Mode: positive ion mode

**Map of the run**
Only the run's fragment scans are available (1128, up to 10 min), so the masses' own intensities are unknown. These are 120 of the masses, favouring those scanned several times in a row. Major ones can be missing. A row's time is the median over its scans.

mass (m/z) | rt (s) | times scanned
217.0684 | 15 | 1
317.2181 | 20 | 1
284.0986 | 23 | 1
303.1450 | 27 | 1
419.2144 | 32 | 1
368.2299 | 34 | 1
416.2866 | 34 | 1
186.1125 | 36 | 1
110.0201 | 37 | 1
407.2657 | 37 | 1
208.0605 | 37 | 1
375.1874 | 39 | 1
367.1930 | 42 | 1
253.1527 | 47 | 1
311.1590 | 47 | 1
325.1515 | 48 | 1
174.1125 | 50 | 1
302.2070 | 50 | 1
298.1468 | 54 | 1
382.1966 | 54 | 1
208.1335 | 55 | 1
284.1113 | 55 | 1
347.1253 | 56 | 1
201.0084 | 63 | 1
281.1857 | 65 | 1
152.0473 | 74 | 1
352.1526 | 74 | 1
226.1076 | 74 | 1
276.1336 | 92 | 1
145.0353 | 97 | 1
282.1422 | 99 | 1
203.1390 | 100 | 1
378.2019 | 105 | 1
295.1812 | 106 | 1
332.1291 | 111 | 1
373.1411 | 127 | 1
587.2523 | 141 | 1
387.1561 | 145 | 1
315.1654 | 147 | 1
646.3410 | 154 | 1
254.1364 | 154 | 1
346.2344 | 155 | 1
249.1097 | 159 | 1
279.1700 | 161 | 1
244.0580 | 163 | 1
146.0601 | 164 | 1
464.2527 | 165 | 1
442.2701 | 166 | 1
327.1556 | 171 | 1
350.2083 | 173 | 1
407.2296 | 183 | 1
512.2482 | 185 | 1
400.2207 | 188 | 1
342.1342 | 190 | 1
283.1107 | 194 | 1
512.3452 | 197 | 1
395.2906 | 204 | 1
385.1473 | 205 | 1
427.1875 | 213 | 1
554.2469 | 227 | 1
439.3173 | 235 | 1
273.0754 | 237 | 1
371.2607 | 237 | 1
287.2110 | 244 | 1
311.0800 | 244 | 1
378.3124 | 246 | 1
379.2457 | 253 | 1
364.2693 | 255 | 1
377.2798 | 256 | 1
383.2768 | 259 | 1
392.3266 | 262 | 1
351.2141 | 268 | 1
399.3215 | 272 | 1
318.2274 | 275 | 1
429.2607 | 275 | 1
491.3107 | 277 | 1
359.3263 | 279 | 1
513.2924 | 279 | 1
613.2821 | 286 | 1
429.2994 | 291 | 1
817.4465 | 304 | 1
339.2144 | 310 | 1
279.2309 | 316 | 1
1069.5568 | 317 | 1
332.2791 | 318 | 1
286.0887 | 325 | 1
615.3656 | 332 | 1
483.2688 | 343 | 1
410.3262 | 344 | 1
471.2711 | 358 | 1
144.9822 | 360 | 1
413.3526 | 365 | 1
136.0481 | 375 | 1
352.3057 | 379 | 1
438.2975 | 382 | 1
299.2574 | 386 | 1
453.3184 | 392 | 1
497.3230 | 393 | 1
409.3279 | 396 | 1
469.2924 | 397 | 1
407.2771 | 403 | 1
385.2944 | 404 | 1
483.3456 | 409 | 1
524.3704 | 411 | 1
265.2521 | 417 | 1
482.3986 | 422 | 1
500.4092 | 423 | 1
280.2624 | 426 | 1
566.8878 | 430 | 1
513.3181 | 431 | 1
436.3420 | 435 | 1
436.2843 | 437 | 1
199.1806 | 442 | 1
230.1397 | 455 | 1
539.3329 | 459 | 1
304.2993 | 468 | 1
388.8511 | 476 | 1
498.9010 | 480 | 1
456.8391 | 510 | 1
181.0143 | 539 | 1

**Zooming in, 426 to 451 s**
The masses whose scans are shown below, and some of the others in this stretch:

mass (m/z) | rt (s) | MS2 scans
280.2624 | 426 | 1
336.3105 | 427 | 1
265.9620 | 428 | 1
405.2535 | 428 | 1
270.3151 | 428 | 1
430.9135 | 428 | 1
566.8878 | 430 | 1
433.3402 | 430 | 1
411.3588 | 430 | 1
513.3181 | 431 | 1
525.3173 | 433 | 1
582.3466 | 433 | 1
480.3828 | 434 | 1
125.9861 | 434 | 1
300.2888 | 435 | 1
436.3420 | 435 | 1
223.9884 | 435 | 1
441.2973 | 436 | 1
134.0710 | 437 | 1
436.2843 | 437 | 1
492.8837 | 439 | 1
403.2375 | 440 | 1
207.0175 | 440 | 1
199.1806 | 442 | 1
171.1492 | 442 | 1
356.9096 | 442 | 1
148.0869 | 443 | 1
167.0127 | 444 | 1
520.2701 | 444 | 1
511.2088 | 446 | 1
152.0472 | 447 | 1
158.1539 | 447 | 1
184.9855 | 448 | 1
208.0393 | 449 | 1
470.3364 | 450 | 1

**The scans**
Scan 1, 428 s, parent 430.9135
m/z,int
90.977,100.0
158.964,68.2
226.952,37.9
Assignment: Likely salt cluster ion.

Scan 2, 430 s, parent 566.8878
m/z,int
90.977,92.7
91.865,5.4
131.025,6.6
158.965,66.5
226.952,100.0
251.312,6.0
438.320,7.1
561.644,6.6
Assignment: Likely salt cluster ion.

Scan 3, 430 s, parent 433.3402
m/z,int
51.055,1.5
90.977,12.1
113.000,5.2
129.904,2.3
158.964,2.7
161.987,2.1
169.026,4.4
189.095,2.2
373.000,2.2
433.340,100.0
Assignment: Tentative composition C26H45N2O3+. A better scan would help confirm this.

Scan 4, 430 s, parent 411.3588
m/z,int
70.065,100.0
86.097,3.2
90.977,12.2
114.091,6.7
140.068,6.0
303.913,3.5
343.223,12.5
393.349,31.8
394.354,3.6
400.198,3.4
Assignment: Tentative composition C24H47N2O3+.
Peak assignments:
393.349 C24H45N2O2+
114.091 C6H12NO+
70.065 C4H8N+

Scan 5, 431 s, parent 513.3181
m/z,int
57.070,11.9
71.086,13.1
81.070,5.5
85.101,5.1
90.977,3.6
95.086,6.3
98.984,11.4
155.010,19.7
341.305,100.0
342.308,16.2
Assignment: A weak lead: LPG 18:0, C24H49O9P, [M+H]+.
Peak assignments:
341.305 C21H41O3+
155.010 C3H8O5P+
98.984 H4O4P+
95.086 C7H11+
85.101 C6H13+
81.070 C6H9+
71.086 C5H11+
57.070 C4H9+

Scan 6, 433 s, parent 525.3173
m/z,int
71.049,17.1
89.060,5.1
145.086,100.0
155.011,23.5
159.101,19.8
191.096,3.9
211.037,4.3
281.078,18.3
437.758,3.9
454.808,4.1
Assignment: Tentative composition C25H50O9P+.
Peak assignments:
281.078 C10H18O7P+
211.037 C6H12O6P+
159.101 C8H15O3+
155.011 C3H8O5P+
145.086 C7H13O3+
89.060 C4H9O2+
71.049 C4H7O+

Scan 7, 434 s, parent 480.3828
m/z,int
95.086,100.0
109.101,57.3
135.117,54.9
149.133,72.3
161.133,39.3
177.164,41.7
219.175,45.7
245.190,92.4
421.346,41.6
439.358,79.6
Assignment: Tentative composition C32H50NO2+.
Peak assignments:
439.358 C30H47O2+
421.346 C30H45O+
245.190 C17H25O+
219.175 C15H23O+
177.164 C13H21+
161.133 C12H17+
149.133 C11H17+
135.117 C10H15+
109.101 C8H13+
95.086 C7H11+

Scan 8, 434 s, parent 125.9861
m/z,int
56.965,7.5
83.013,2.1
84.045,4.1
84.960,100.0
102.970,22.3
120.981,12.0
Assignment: Reads as calcium adduct ion (CaC3H4NO2+).

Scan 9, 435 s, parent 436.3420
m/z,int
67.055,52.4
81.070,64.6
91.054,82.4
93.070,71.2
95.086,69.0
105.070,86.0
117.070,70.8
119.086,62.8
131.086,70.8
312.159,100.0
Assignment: The ion is C26H46NO4+.
Peak assignments:
131.086 C10H11+
119.086 C9H11+
117.070 C9H9+
105.070 C8H9+
95.086 C7H11+
93.070 C7H9+
91.054 C7H7+
81.070 C6H9+
67.055 C5H7+

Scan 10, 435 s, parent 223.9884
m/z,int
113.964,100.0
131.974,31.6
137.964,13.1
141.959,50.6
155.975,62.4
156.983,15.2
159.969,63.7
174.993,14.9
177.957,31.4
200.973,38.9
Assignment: Likely inorganic or metal-containing ion.

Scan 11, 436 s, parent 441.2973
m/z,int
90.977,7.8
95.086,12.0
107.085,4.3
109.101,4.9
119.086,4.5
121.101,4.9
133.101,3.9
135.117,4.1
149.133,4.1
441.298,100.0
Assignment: C26H42NaO4+; most likely C26H42O4 as [M+Na]+. No structure assigned.
Peak assignments:
441.298 C26H42NaO4+ precursor
149.133 C11H17+
135.117 C10H15+
133.101 C10H13+
121.101 C9H13+
119.086 C9H11+
109.101 C8H13+
107.085 C8H11+
95.086 C7H11+
Candidates for C26H42O4 [M+Na]+, with the chance of each:
Maxacalcitol, C=C1C(=CC=C2CCCC3(C)C2CCC3C(C)OCCC(C)(C)O)CC(O)CC1O: 0.31
CC(=O)OC1CCC2(C)C(CCC3C2CCC2(C)C(C(C)CCC(=O)O)CCC32)C1: 0.06
none of these: 0.63

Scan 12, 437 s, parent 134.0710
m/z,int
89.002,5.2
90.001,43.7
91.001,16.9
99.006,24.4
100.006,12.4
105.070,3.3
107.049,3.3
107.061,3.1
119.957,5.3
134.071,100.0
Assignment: The ion is C7H8N3+. A better scan would help confirm this.

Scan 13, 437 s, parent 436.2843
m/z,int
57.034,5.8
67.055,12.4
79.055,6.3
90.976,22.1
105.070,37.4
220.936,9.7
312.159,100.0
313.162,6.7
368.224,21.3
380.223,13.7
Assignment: C28H38NO3+; most likely C28H37NO3 as [M+H]+. No structure assigned.
Peak assignments:
380.223 C24H30NO3+
312.159 C19H22NO3+
105.070 C8H9+
79.055 C6H7+
67.055 C5H7+
57.034 C3H5O+

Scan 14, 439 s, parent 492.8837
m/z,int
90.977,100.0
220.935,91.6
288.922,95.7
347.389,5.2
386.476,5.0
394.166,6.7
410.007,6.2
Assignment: Likely inorganic or metal-containing ion.

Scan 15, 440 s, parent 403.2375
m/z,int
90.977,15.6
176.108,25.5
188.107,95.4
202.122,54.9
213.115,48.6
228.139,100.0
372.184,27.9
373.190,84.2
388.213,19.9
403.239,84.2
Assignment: Tentative composition C26H31N2O2+.
Peak assignments:
403.239 C26H31N2O2+ precursor
373.190 C24H25N2O2+
228.139 C15H18NO+
213.115 C14H15NO+•
202.122 C13H16NO+
188.107 C12H14NO+
176.108 C11H14NO+

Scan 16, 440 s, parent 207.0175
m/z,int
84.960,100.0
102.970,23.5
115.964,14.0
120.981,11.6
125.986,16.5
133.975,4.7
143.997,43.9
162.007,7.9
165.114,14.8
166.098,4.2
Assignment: Likely inorganic or metal-containing ion.

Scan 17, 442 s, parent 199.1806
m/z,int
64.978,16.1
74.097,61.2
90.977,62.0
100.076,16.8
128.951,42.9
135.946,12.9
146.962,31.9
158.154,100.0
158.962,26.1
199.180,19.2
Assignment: Tentative composition C11H23N2O+. Much of the strong signal is not assigned to this ion.

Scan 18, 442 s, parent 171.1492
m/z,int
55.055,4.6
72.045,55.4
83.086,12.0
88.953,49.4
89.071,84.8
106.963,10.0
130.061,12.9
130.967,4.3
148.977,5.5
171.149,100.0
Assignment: [M+H]+ of C9H18N2O, probably 3-Cyclohexyl-1,1-dimethylurea, CN(C)C(=O)NC1CCCCC1.
Peak assignments:
171.149 C9H19N2O+ precursor
89.071 C3H9N2O+
83.086 C6H11+ (piece *C1CCCCC1)
72.045 C3H6NO+
55.055 C4H7+
Candidates for C9H18N2O [M+H]+, with the chance of each:
3-Cyclohexyl-1,1-dimethylurea, CN(C)C(=O)NC1CCCCC1: 0.74
none of these: 0.26

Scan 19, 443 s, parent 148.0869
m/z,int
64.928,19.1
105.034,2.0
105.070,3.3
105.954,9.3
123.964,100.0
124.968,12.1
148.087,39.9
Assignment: Tentative composition C8H10N3+. A better scan would help confirm this. Much of the strong signal is not assigned to this ion.

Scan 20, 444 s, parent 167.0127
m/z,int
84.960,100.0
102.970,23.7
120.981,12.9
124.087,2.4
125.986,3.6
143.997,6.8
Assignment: Likely inorganic or metal-containing ion.

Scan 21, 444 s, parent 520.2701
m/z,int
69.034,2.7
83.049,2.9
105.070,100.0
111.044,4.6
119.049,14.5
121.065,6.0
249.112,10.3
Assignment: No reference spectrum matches. Formula: undetermined. Low-mass fragments fit 121.065 C8H9O+, 105.070 C8H9+.

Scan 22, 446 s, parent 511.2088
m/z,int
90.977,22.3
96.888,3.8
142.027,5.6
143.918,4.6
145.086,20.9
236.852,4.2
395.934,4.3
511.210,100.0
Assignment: Tentative composition C30H32NaO6+. A better scan would help confirm this.

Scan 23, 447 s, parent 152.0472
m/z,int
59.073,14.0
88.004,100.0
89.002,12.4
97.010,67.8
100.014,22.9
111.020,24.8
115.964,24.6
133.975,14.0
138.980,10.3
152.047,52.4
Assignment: Tentative composition C6H11KNO+. Another ion of the same compound would help confirm this. Much of the strong signal is not assigned to this ion.

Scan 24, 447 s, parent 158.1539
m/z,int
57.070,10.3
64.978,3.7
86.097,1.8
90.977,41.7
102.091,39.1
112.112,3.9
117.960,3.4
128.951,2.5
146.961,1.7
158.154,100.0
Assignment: C9H20NO+; most likely C9H19NO as [M+H]+. No structure assigned.
Peak assignments:
158.154 C9H20NO+ precursor
112.112 C7H14N+
102.091 C5H12NO+
86.097 C5H12N+
57.070 C4H9+

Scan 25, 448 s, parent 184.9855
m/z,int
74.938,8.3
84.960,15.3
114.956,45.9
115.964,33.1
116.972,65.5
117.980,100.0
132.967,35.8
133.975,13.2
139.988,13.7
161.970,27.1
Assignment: Likely inorganic or metal-containing ion.

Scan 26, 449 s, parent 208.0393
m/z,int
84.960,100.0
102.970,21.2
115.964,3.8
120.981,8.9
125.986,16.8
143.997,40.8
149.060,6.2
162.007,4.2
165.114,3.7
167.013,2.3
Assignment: Reads as calcium adduct ion (CaC7H10N3O2+).

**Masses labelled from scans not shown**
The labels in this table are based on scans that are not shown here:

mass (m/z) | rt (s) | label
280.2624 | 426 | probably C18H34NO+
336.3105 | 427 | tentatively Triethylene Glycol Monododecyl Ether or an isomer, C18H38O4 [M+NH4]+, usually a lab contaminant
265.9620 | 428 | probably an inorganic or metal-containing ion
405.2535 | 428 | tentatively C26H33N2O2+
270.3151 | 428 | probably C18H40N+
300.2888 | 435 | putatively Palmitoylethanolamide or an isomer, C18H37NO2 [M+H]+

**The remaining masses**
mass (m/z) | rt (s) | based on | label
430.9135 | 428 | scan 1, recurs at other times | probably a salt cluster ion (perhaps background, or a peak's tail)
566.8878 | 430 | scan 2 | probably a salt cluster ion
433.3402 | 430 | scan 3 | tentatively C26H45N2O3+
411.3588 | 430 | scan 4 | tentatively C24H47N2O3+
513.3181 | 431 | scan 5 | tentatively LPG 18:0, C24H49O9P [M+H]+
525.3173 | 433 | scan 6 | tentatively C25H50O9P+
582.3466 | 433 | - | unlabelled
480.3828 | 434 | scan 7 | tentatively C32H50NO2+
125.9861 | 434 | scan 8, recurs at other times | probably a calcium adduct ion (perhaps background, or a peak's tail)
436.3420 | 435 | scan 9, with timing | probably [M+NH4]+ of the molecule that gives 441.2973 (C26H42O4)
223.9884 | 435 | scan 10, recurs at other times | probably an inorganic or metal-containing ion (perhaps background, or a peak's tail)
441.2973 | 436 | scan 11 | probably C26H42O4 [M+Na]+
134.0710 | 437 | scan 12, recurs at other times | probably C7H8N3+ (perhaps background, or a peak's tail)
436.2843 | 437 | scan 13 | probably C28H37NO3 [M+H]+
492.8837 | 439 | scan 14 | probably an inorganic or metal-containing ion
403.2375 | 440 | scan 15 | tentatively C26H31N2O2+
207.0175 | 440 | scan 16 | probably an inorganic or metal-containing ion
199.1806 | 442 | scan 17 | tentatively C11H23N2O+ (the spectrum may be mixed)
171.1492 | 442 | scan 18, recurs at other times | likely 3-Cyclohexyl-1,1-dimethylurea, C9H18N2O [M+H]+ (perhaps background, or a peak's tail)
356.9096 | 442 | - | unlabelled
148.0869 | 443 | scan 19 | tentatively C8H10N3+ (the spectrum may be mixed)
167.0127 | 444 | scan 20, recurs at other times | probably an inorganic or metal-containing ion (perhaps background, or a peak's tail)
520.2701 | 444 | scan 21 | unlabelled
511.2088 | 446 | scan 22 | tentatively C30H32NaO6+
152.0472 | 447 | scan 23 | tentatively C6H11KNO+ (the spectrum may be mixed)
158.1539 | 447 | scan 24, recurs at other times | probably C9H19NO [M+H]+ (perhaps background, or a peak's tail)
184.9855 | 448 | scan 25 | probably an inorganic or metal-containing ion
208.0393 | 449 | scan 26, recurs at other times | probably a calcium adduct ion (perhaps background, or a peak's tail)
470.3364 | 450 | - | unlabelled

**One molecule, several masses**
- At 436 s, 2 masses probably come from one molecule, C26H42O4: 441.2973 [M+Na]+ and 436.3420 [M+NH4]+.